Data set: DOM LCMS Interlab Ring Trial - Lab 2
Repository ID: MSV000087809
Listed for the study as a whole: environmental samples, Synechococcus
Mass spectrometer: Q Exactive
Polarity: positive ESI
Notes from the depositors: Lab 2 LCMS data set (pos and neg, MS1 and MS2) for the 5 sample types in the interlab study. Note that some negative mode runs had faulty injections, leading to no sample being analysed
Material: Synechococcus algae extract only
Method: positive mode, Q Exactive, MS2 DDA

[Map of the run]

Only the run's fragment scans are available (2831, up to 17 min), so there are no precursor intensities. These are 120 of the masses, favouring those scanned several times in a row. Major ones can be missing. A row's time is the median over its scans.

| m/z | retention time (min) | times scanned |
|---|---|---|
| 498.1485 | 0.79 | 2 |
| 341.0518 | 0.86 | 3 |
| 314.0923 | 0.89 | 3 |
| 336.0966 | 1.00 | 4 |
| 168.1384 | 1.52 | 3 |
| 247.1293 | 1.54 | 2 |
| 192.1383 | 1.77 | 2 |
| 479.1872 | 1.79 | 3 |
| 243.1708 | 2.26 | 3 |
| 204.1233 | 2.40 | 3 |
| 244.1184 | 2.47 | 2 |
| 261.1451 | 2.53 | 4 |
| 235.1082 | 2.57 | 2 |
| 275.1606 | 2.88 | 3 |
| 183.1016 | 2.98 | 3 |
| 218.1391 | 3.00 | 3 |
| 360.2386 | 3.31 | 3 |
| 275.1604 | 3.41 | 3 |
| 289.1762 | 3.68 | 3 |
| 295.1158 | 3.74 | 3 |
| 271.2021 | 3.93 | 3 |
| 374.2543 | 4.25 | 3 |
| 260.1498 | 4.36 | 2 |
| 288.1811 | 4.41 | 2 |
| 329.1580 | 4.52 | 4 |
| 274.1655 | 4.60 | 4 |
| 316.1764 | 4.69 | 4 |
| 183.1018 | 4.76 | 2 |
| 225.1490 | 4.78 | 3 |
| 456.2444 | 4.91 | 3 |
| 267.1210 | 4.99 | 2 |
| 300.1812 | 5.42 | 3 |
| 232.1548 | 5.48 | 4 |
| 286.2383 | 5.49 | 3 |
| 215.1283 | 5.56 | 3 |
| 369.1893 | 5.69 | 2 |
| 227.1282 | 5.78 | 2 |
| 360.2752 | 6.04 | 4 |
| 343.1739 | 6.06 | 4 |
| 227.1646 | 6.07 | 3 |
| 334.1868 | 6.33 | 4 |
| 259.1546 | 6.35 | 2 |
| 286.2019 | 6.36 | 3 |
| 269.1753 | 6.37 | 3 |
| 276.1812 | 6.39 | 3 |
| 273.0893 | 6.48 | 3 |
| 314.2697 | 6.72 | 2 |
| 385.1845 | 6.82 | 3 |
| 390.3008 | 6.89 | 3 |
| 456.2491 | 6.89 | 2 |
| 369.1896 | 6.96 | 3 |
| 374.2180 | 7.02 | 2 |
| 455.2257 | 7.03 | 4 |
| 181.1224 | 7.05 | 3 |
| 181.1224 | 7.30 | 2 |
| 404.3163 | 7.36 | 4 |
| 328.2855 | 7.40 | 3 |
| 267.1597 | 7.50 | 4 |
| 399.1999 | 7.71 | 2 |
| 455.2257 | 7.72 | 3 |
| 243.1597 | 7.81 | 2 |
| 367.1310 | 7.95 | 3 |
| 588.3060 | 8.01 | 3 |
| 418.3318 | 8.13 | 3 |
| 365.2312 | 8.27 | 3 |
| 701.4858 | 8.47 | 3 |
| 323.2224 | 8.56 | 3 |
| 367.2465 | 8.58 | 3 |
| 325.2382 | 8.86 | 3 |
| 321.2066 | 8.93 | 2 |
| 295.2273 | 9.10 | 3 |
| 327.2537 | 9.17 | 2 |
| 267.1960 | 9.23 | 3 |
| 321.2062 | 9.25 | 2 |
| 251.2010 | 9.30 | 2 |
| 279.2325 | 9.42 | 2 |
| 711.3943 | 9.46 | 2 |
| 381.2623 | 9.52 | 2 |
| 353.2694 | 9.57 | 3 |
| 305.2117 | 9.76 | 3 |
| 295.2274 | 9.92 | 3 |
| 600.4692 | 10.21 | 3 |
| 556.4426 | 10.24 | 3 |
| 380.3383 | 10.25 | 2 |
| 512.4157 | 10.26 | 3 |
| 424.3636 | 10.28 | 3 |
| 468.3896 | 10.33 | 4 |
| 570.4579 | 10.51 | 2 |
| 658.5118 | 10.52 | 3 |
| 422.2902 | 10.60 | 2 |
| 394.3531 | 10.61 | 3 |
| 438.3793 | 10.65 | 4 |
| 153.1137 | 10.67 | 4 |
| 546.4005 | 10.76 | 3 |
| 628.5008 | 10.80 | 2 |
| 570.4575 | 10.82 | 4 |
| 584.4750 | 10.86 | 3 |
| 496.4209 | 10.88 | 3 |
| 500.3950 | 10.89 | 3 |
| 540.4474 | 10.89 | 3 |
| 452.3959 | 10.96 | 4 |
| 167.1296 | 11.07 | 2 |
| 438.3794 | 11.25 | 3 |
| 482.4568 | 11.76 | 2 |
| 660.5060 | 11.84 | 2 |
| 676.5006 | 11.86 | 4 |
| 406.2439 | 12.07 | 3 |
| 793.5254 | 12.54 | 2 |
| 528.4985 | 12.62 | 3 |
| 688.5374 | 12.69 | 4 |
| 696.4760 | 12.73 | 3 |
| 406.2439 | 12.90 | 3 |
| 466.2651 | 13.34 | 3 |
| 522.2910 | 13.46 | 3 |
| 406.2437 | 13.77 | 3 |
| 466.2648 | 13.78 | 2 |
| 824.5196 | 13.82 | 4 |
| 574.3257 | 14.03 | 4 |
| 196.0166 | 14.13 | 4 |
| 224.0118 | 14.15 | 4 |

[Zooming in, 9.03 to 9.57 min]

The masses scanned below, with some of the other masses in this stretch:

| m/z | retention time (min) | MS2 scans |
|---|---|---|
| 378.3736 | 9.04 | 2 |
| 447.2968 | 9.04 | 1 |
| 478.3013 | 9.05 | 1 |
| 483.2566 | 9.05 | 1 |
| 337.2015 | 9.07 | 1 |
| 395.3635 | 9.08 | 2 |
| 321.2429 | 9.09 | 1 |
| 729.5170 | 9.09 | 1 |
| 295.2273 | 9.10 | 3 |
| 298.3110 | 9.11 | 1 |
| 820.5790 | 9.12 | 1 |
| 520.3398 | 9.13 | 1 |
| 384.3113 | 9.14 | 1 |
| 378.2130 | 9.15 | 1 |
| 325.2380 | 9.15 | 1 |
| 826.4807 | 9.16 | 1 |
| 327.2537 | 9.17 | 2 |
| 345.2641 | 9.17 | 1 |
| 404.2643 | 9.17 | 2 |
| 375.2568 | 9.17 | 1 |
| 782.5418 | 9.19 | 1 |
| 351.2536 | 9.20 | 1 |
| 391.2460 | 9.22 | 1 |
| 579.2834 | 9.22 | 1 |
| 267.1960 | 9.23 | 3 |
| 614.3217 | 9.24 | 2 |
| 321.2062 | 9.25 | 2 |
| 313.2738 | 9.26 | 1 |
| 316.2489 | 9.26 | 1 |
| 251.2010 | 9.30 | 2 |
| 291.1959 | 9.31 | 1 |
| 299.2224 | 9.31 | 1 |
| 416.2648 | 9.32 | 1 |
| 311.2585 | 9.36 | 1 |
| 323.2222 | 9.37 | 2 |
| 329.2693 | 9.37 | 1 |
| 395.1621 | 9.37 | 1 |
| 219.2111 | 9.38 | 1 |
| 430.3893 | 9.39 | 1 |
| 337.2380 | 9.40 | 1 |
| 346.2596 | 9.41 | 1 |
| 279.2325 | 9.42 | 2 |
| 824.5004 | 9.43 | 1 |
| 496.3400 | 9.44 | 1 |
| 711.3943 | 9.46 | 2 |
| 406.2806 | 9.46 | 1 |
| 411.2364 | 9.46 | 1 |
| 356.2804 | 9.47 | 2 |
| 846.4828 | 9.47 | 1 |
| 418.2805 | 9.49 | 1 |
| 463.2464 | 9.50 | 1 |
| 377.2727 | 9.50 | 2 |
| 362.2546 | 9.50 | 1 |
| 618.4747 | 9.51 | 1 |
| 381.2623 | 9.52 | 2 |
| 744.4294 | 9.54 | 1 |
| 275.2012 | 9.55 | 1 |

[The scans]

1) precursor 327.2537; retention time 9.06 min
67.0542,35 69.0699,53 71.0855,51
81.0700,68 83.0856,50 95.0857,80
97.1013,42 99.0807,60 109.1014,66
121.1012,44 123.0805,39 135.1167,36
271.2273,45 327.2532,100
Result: Level 3: related to MG 18:1, with -C2H6 (-30.0470 Da). Likely C19H34O4, observed as [M+H]+. The formula is firmer than the structure.
Assigned peaks:
  327.2532 = C19H35O4+ (precursor)
  135.1167 = C10H15+
  109.1014 = C8H13+
  99.0807 = C6H11O+
  97.1013 = C7H13+
  95.0857 = C7H11+
  83.0856 = C6H11+
  81.0700 = C6H9+
  71.0855 = C5H11+
  69.0699 = C5H9+
  67.0542 = C5H7+

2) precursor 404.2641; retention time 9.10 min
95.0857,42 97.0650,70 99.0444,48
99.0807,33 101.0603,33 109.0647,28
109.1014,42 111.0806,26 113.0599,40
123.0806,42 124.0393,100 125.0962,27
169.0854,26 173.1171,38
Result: The ion is C20H38NO7+.
Assigned peaks:
  173.1171 = C9H17O3+
  169.0854 = C9H13O3+
  113.0599 = C6H9O2+
  111.0806 = C7H11O+
  109.1014 = C8H13+
  109.0647 = C7H9O+
  101.0603 = C5H9O2+
  99.0807 = C6H11O+
  99.0444 = C5H7O2+
  97.0650 = C6H9O+
  95.0857 = C7H11+

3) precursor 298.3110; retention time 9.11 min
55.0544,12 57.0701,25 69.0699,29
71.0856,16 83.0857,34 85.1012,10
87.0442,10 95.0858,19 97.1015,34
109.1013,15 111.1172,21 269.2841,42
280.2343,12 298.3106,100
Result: The ion is C19H40NO+.
Assigned peaks:
  298.3106 = C19H40NO+ (precursor)
  269.2841 = C18H37O+
  111.1172 = C8H15+
  109.1013 = C8H13+
  97.1015 = C7H13+
  95.0858 = C7H11+
  85.1012 = C6H13+
  83.0857 = C6H11+
  71.0856 = C5H11+
  69.0699 = C5H9+
  57.0701 = C4H9+
  55.0544 = C4H7+

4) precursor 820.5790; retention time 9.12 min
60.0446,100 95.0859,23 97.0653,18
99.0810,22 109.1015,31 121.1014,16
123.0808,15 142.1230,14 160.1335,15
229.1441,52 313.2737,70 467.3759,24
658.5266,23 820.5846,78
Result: Losses from the precursor: C6H10O5 to 658.5266. Small ions: 160.1335 C8H18NO2+, 142.1230 C8H16NO+, 109.1015 C8H13+, 99.0810 C6H11O+, 97.0653 C6H9O+, 95.0859 C7H11+, 60.0446 C2H6NO+. No formula scored well. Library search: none.

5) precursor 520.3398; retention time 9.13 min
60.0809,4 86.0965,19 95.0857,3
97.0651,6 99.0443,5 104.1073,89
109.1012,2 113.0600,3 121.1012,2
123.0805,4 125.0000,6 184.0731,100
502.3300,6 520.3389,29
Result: [M+H]+ of LPC 18:2, C26H50NO7P (rule-based lipid annotation).
Assigned peaks:
  520.3389 = C26H51NO7P+ (precursor)
  502.3300 = C26H49NO6P+
  184.0731 = C5H15NO4P+
  125.0000 = C2H6O4P+
  104.1073 = C5H14NO+
  99.0443 = C5H7O2+
  97.0651 = C6H9O+
  86.0965 = C5H12N+
  60.0809 = C3H10N+

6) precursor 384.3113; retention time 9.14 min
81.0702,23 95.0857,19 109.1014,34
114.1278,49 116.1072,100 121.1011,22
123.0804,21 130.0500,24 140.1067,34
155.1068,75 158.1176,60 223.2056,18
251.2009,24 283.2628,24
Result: Best ion formula, uncertain: C22H42NO4+.
Assigned peaks:
  283.2628 = C18H35O2+
  251.2009 = C16H27O2+
  223.2056 = C15H27O+
  158.1176 = C8H16NO2+
  155.1068 = C9H15O2+
  140.1067 = C8H14NO+
  130.0500 = C5H8NO3+
  116.1072 = C6H14NO+
  114.1278 = C7H16N+
  109.1014 = C8H13+
  95.0857 = C7H11+
  81.0702 = C6H9+

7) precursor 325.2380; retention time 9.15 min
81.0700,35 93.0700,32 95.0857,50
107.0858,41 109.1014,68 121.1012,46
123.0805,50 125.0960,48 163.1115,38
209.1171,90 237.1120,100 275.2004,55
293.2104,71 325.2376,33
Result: Ion C19H33O4+, likely [M+H]+ of C19H32O4; structure open.
Assigned peaks:
  325.2376 = C19H33O4+ (precursor)
  293.2104 = C18H29O3+
  275.2004 = C18H27O2+
  209.1171 = C12H17O3+
  163.1115 = C11H15O+
  109.1014 = C8H13+
  107.0858 = C8H11+
  95.0857 = C7H11+
  93.0700 = C7H9+
  81.0700 = C6H9+

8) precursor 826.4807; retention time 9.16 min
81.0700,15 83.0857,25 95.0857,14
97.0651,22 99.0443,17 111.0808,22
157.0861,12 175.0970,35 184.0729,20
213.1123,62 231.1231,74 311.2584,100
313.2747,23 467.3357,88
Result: Small ions: 157.0861 C8H13O3+, 111.0808 C7H11O+, 99.0443 C5H7O2+, 97.0651 C6H9O+, 95.0857 C7H11+, 83.0857 C6H11+, 81.0700 C6H9+. No formula scored well. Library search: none.

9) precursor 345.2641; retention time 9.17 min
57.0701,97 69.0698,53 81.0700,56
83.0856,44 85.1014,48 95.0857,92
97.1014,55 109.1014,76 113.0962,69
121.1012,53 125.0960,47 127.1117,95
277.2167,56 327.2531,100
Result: Ion C19H37O5+, likely [M+H]+ of C19H36O5; structure open.
Assigned peaks:
  327.2531 = C19H35O4+
  277.2167 = C18H29O2+
  127.1117 = C8H15O+
  113.0962 = C7H13O+
  109.1014 = C8H13+
  97.1014 = C7H13+
  95.0857 = C7H11+
  85.1014 = C6H13+
  83.0856 = C6H11+
  81.0700 = C6H9+
  69.0698 = C5H9+
  57.0701 = C4H9+

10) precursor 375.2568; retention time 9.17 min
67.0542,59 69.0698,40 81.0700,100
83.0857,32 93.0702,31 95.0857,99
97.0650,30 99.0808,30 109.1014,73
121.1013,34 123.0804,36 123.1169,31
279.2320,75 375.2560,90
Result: Candidate ion formulas, none certain: C20H39O4S+ 0.56. If right, neutral C20H38O4S, [M+H]+. Under C20H39O4S+: assigned ions: 279.2320 C18H31O2+, 123.1169 C9H15+, 109.1014 C8H13+, 99.0808 C6H11O+, 97.0650 C6H9O+, 95.0857 C7H11+, 93.0702 C7H9+, 83.0857 C6H11+, 81.0700 C6H9+, 69.0698 C5H9+, 67.0542 C5H7+. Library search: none.

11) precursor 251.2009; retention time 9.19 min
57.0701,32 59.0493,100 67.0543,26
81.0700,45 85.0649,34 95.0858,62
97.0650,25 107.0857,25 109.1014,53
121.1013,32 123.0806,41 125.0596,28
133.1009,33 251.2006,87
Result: The ion is C16H27O2+.
Assigned peaks:
  251.2006 = C16H27O2+ (precursor)
  133.1009 = C10H13+
  125.0596 = C7H9O2+
  109.1014 = C8H13+
  107.0857 = C8H11+
  97.0650 = C6H9O+
  95.0858 = C7H11+
  85.0649 = C5H9O+
  81.0700 = C6H9+
  67.0543 = C5H7+
  59.0493 = C3H7O+
  57.0701 = C4H9+

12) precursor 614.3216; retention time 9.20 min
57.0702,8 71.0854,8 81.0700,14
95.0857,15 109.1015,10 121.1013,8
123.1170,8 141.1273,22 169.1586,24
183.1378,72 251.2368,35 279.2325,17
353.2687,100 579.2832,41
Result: Ion C27H52NO12S+, likely [M+NH4]+ of C27H48O12S; structure open. This scan alone may not settle the call.
Assigned peaks:
  579.2832 = C27H47O11S+
  353.2687 = C21H37O4+
  279.2325 = C18H31O2+
  251.2368 = C17H31O+
  183.1378 = C11H19O2+
  169.1586 = C11H21O+
  141.1273 = C9H17O+
  123.1170 = C9H15+
  109.1015 = C8H13+
  95.0857 = C7H11+
  81.0700 = C6H9+
  71.0854 = C5H11+
  57.0702 = C4H9+

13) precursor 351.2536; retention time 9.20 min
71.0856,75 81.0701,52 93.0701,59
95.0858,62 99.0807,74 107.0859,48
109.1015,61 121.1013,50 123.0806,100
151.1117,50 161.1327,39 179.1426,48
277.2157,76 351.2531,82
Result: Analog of FA 18:3;O; mass difference +56.0262, +C3H4O. Ion C21H35O4+, neutral C21H34O4. The link is tentative.
Assigned peaks:
  351.2531 = C21H35O4+ (precursor)
  277.2157 = C18H29O2+
  179.1426 = C12H19O+
  161.1327 = C12H17+
  151.1117 = C10H15O+
  109.1015 = C8H13+
  107.0859 = C8H11+
  99.0807 = C6H11O+
  95.0858 = C7H11+
  93.0701 = C7H9+
  81.0701 = C6H9+
  71.0856 = C5H11+

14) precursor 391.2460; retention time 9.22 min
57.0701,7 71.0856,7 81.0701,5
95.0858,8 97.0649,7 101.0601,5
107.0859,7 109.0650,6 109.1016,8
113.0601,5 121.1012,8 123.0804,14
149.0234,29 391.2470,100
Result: Ion C21H36NaO5+, likely [M+Na]+ of C21H36O5; structure open. This ion alone may not settle the call.
Assigned peaks:
  391.2470 = C21H36NaO5+ (precursor)
  149.0234 = C8H5O3+
  113.0601 = C6H9O2+
  109.1016 = C8H13+
  109.0650 = C7H9O+
  107.0859 = C8H11+
  101.0601 = C5H9O2+
  97.0649 = C6H9O+
  95.0858 = C7H11+
  81.0701 = C6H9+
  71.0856 = C5H11+
  57.0701 = C4H9+

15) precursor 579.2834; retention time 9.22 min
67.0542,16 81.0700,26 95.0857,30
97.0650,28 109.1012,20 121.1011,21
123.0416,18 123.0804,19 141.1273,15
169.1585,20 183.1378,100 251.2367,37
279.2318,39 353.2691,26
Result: Appears at about the same time as scan 12, and the two masses fit one molecule, C27H48O12S, as [M+NH4]+ there and [M+H-H2O]+ here. Going by this scan only: Small ions: 141.1273 C9H17O+, 109.1012 C8H13+, 97.0650 C6H9O+, 95.0857 C7H11+, 81.0700 C6H9+, 67.0542 C5H7+. Candidate ion formulas, none certain: C27H47O11S+ 0.09. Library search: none.

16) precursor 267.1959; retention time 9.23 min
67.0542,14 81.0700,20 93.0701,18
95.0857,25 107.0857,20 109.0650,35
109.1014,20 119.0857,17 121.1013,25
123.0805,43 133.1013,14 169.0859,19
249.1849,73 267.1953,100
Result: The ion is C16H27O3+.
Assigned peaks:
  267.1953 = C16H27O3+ (precursor)
  249.1849 = C16H25O2+
  169.0859 = C9H13O3+
  133.1013 = C10H13+
  119.0857 = C9H11+
  109.1014 = C8H13+
  109.0650 = C7H9O+
  107.0857 = C8H11+
  95.0857 = C7H11+
  93.0701 = C7H9+
  81.0700 = C6H9+
  67.0542 = C5H7+

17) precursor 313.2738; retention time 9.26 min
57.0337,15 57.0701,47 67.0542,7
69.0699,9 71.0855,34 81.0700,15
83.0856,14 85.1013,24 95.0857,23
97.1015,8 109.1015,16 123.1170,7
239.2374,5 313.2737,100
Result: The ion is C19H37O3+. Class: Glycerolipids.
Assigned peaks:
  313.2737 = C19H37O3+ (precursor)
  239.2374 = C16H31O+
  123.1170 = C9H15+
  109.1015 = C8H13+
  97.1015 = C7H13+
  95.0857 = C7H11+
  85.1013 = C6H13+
  83.0856 = C6H11+
  81.0700 = C6H9+
  71.0855 = C5H11+
  69.0699 = C5H9+
  67.0542 = C5H7+
  57.0701 = C4H9+
  57.0337 = C3H5O+

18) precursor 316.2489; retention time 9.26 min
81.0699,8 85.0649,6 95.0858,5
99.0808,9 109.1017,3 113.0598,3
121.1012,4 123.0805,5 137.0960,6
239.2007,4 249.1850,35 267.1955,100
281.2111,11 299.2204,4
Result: The ion is C17H34NO4+.
Assigned peaks:
  281.2111 = C17H29O3+
  267.1955 = C16H27O3+
  249.1850 = C16H25O2+
  239.2007 = C15H27O2+
  99.0808 = C6H11O+
  95.0858 = C7H11+
  85.0649 = C5H9O+
  81.0699 = C6H9+

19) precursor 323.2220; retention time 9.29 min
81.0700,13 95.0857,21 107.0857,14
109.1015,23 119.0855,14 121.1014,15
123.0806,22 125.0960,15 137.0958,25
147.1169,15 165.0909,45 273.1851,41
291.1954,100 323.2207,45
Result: The ion is C19H31O4+. This scan alone may not settle the call.
Assigned peaks:
  323.2207 = C19H31O4+ (precursor)
  291.1954 = C18H27O3+
  273.1851 = C18H25O2+
  165.0909 = C10H13O2+
  147.1169 = C11H15+
  119.0855 = C9H11+
  109.1015 = C8H13+
  107.0857 = C8H11+
  95.0857 = C7H11+
  81.0700 = C6H9+

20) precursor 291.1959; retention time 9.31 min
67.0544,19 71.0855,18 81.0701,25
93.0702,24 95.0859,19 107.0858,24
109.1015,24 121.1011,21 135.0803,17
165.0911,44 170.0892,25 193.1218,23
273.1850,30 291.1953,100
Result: The ion is C18H27O3+.
Assigned peaks:
  291.1953 = C18H27O3+ (precursor)
  273.1850 = C18H25O2+
  193.1218 = C12H17O2+
  165.0911 = C10H13O2+
  135.0803 = C9H11O+
  109.1015 = C8H13+
  107.0858 = C8H11+
  95.0859 = C7H11+
  93.0702 = C7H9+
  81.0701 = C6H9+
  71.0855 = C5H11+
  67.0544 = C5H7+

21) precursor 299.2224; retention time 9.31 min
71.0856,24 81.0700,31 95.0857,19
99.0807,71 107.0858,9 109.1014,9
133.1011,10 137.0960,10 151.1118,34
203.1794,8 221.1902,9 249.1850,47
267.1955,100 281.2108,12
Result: Ion C17H31O4+, likely [M+H]+ of C17H30O4; structure open.
Assigned peaks:
  281.2108 = C17H29O3+
  267.1955 = C16H27O3+
  249.1850 = C16H25O2+
  221.1902 = C15H25O+
  203.1794 = C15H23+
  151.1118 = C10H15O+
  133.1011 = C10H13+
  109.1014 = C8H13+
  107.0858 = C8H11+
  99.0807 = C6H11O+
  95.0857 = C7H11+
  81.0700 = C6H9+
  71.0856 = C5H11+

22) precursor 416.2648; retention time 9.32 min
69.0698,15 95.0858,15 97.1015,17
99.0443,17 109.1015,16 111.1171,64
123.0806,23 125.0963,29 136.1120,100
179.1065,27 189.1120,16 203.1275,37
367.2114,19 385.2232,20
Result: Best ion formula, uncertain: C21H38NO7+.
Assigned peaks:
  385.2232 = C20H33O7+
  367.2114 = C20H31O6+
  203.1275 = C10H19O4+
  189.1120 = C9H17O4+
  179.1065 = C11H15O2+
  111.1171 = C8H15+
  109.1015 = C8H13+
  99.0443 = C5H7O2+
  97.1015 = C7H13+
  95.0858 = C7H11+
  69.0698 = C5H9+

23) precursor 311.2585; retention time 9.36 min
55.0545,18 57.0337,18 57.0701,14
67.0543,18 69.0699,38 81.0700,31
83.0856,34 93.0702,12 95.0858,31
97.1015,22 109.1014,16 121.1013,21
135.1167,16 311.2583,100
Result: The ion is C19H35O3+. Class: Glycerolipids.
Assigned peaks:
  311.2583 = C19H35O3+ (precursor)
  135.1167 = C10H15+
  109.1014 = C8H13+
  97.1015 = C7H13+
  95.0858 = C7H11+
  93.0702 = C7H9+
  83.0856 = C6H11+
  81.0700 = C6H9+
  69.0699 = C5H9+
  67.0543 = C5H7+
  57.0701 = C4H9+
  57.0337 = C3H5O+
  55.0545 = C4H7+

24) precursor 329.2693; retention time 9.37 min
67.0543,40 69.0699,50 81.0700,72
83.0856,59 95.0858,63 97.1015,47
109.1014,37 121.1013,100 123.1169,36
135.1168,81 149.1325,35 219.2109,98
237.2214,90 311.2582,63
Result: The ion is C19H37O4+. Class: Glycerolipids.
Assigned peaks:
  311.2582 = C19H35O3+
  237.2214 = C16H29O+
  219.2109 = C16H27+
  149.1325 = C11H17+
  135.1168 = C10H15+
  123.1169 = C9H15+
  109.1014 = C8H13+
  97.1015 = C7H13+
  95.0858 = C7H11+
  83.0856 = C6H11+
  81.0700 = C6H9+
  69.0699 = C5H9+
  67.0543 = C5H7+

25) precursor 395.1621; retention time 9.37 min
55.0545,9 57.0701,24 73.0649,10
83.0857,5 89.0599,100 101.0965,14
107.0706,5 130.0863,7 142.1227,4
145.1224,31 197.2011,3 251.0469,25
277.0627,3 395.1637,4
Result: Ion C20H28O6P+, likely [M+H]+ of C20H27O6P; structure open. Class: Organic phosphoric acids and derivatives.
Assigned peaks:
  395.1637 = C20H28O6P+ (precursor)
  251.0469 = C12H12O4P+
  145.1224 = C8H17O2+
  107.0706 = C4H11O3+
  101.0965 = C6H13O+
  89.0599 = C4H9O2+
  83.0857 = C6H11+
  73.0649 = C4H9O+
  57.0701 = C4H9+
  55.0545 = C4H7+
Possible structures for C20H27O6P [M+H]+ (probability):
  CCCCOCCOCCOP(=O)(Oc1ccccc1)Oc1ccccc1 (in silico), p=20%
  other, p=80%

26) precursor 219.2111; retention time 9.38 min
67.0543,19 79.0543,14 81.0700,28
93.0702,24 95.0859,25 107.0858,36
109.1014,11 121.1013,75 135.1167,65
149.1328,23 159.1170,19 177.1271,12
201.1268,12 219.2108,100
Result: The ion is C16H27+. Possibly formed in the source.
Assigned peaks:
  219.2108 = C16H27+ (precursor)
  149.1328 = C11H17+
  135.1167 = C10H15+
  109.1014 = C8H13+
  107.0858 = C8H11+
  95.0859 = C7H11+
  93.0702 = C7H9+
  81.0700 = C6H9+
  79.0543 = C6H7+
  67.0543 = C5H7+

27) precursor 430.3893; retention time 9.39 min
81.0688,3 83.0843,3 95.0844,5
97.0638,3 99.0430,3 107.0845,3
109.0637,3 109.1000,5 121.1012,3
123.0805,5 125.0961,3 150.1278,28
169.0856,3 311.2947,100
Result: The ion is C25H52NO4+.
Assigned peaks:
  311.2947 = C20H39O2+
  150.1278 = C10H16N+

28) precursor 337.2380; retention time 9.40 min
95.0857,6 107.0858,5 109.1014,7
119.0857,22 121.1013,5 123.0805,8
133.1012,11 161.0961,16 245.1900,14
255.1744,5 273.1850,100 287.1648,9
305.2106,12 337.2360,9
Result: The ion is C20H33O4+.
Assigned peaks:
  337.2360 = C20H33O4+ (precursor)
  305.2106 = C19H29O3+
  273.1850 = C18H25O2+
  255.1744 = C18H23O+
  245.1900 = C17H25O+
  161.0961 = C11H13O+
  133.1012 = C10H13+
  119.0857 = C9H11+
  109.1014 = C8H13+
  107.0858 = C8H11+
  95.0857 = C7H11+

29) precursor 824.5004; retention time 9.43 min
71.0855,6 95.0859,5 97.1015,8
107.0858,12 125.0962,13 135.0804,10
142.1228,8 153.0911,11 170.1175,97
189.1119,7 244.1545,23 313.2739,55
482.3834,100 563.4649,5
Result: Ion C40H74NO16+, likely [M+H]+ of C40H73NO16; structure open.
Assigned peaks:
  482.3834 = C28H52NO5+
  313.2739 = C19H37O3+
  244.1545 = C12H22NO4+
  189.1119 = C9H17O4+
  170.1175 = C9H16NO2+
  153.0911 = C9H13O2+
  142.1228 = C8H16NO+
  135.0804 = C9H11O+
  107.0858 = C8H11+
  97.1015 = C7H13+
  95.0859 = C7H11+
  71.0855 = C5H11+

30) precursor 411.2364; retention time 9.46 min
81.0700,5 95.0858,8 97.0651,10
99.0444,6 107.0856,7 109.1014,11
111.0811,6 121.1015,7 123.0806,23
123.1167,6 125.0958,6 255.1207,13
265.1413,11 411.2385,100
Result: Small ions: 123.1167 C9H15+, 111.0811 C7H11O+, 109.1014 C8H13+, 107.0856 C8H11+, 99.0444 C5H7O2+, 97.0651 C6H9O+, 95.0858 C7H11+, 81.0700 C6H9+. Candidate ion formulas, none certain: C20H36NaO7+ 0.21. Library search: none.

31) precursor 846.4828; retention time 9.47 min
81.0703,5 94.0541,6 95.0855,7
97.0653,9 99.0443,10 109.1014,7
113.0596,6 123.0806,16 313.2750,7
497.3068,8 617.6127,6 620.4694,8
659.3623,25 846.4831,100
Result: Comes out with scan 29, and together they fit one molecule, C40H73NO16, as [M+H]+ there and [M+Na]+ here. That would make the ion C40H73NNaO16+.
Assigned peaks:
  846.4831 = C40H73NNaO16+ (precursor)
  313.2750 = C19H37O3+
  113.0596 = C6H9O2+
  109.1014 = C8H13+
  99.0443 = C5H7O2+
  97.0653 = C6H9O+
  95.0855 = C7H11+
  81.0703 = C6H9+

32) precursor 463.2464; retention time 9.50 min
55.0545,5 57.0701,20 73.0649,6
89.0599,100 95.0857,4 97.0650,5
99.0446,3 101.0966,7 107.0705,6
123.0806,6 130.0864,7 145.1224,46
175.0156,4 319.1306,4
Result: Ion C22H40O8P+, likely [M+H]+ of C22H39O8P; structure open.
Assigned peaks:
  175.0156 = C6H8O4P+
  145.1224 = C8H17O2+
  107.0705 = C4H11O3+
  101.0966 = C6H13O+
  97.0650 = C6H9O+
  89.0599 = C4H9O2+
  73.0649 = C4H9O+
  57.0701 = C4H9+
  55.0545 = C4H7+
Possible structures for C22H39O8P [M+H]+ (probability):
  CCCCOCCOCCOP(=O)(OCCOCCOCCCC)Oc1ccccc1 (in silico), p=21%
  other, p=79%

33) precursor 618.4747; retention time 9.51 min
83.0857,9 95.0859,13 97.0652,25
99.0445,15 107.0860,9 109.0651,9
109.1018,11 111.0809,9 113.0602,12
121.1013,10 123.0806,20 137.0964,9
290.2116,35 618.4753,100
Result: Best ion formula, uncertain: C37H64NO6+.
Assigned peaks:
  618.4753 = C37H64NO6+ (precursor)
  290.2116 = C18H28NO2+
  113.0602 = C6H9O2+
  111.0809 = C7H11O+
  109.1018 = C8H13+
  109.0651 = C7H9O+
  107.0860 = C8H11+
  99.0445 = C5H7O2+
  97.0652 = C6H9O+
  95.0859 = C7H11+
  83.0857 = C6H11+

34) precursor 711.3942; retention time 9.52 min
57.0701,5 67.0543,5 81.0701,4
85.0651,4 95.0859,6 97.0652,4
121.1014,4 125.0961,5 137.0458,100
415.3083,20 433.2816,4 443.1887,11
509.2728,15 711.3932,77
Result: Small ions: 137.0458 C5H5N4O+, 95.0859 C7H11+. No formula scored well. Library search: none.

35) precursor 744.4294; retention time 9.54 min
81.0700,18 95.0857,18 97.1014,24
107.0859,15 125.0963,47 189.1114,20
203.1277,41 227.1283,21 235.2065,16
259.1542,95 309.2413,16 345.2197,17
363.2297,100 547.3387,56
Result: Small ions: 107.0859 C8H11+, 97.1014 C7H13+, 95.0857 C7H11+, 81.0700 C6H9+. No formula scored well. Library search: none.

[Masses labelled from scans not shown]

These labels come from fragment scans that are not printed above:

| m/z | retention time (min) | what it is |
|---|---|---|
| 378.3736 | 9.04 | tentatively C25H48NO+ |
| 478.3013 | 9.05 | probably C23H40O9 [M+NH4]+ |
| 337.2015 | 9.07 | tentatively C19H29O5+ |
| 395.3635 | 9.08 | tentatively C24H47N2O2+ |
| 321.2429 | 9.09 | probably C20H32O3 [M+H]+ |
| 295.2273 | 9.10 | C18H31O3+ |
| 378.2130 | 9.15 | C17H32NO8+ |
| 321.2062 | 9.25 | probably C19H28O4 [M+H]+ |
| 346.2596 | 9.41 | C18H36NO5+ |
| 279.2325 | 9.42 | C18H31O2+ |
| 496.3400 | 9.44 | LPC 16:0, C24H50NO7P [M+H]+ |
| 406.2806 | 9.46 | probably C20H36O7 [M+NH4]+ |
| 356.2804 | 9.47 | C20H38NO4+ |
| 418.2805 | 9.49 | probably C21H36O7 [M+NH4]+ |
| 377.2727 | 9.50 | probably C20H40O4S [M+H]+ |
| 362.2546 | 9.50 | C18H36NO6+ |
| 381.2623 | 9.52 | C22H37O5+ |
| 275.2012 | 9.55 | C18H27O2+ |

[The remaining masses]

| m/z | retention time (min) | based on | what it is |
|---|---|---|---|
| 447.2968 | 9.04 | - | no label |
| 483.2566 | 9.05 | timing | probably [M+Na]+ of the molecule that gives 478.3013 (C23H40O9) |
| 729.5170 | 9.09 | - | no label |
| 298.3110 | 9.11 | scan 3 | C19H40NO+ |
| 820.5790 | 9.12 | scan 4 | no label |
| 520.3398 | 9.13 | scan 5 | LPC 18:2, C26H50NO7P [M+H]+ |
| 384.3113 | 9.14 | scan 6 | tentatively C22H42NO4+ |
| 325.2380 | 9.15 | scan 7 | probably C19H32O4 [M+H]+ |
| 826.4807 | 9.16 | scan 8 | no label |
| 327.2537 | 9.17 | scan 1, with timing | probably [M+H-H2O]+ of the molecule that gives 345.2641 (C19H36O5) |
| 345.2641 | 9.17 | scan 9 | probably C19H36O5 [M+H]+ |
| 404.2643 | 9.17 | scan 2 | C20H38NO7+ |
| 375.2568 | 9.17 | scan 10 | no label |
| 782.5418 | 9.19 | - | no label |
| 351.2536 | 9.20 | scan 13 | C21H35O4+ |
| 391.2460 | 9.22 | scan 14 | probably C21H36O5 [M+Na]+ |
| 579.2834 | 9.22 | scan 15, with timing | probably [M+H-H2O]+ of the molecule that gives 614.3217 (C27H48O12S) |
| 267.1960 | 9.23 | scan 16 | C16H27O3+ |
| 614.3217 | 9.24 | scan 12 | probably C27H48O12S [M+NH4]+ |
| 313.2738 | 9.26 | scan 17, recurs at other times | C19H37O3+ (perhaps background, or a peak's tail) |
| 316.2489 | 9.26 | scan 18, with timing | probably [M+NH4]+ of the molecule that gives 299.2224 (C17H30O4) |
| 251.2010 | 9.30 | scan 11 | C16H27O2+ |
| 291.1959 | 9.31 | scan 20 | C18H27O3+ |
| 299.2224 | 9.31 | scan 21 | probably C17H30O4 [M+H]+ |
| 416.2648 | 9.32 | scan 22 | tentatively C21H38NO7+ |
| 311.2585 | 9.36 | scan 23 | C19H35O3+ |
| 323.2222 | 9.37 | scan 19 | probably C19H31O4+ |
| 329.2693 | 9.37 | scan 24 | C19H37O4+ |
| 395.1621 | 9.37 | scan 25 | probably C20H27O6P [M+H]+ |
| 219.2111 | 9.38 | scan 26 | C16H27+ |
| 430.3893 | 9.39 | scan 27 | C25H52NO4+ |
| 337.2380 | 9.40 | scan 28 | C20H33O4+ |
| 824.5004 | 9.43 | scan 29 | probably C40H73NO16 [M+H]+ |
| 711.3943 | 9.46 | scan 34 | no label |
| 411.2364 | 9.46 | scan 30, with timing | probably [M+Na]+ of the molecule that gives 406.2806 (C20H36O7) |
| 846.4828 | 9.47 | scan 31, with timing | probably [M+Na]+ of the molecule that gives 824.5004 (C40H73NO16) |
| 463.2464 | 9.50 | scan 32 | probably C22H39O8P [M+H]+ |
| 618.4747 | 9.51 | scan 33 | tentatively C37H64NO6+ |
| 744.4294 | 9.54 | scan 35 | no label |

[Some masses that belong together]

- At 9.05 min, 2 masses probably come from one molecule, C23H40O9: 478.3013 [M+NH4]+ and 483.2566 [M+Na]+.
- At 9.17 min, 2 masses probably come from one molecule, C19H36O5: 345.2641 [M+H]+ and 327.2537 [M+H-H2O]+.
- At 9.24 min, 2 masses probably come from one molecule, C27H48O12S: 614.3217 [M+NH4]+ and 579.2834 [M+H-H2O]+.
- At 9.31 min, 2 masses probably come from one molecule, C17H30O4: 299.2224 [M+H]+ and 316.2489 [M+NH4]+.
- At 9.43 min, 2 masses probably come from one molecule, C40H73NO16: 824.5004 [M+H]+ and 846.4828 [M+Na]+.
- At 9.46 min, 2 masses probably come from one molecule, C20H36O7: 406.2806 [M+NH4]+ and 411.2364 [M+Na]+.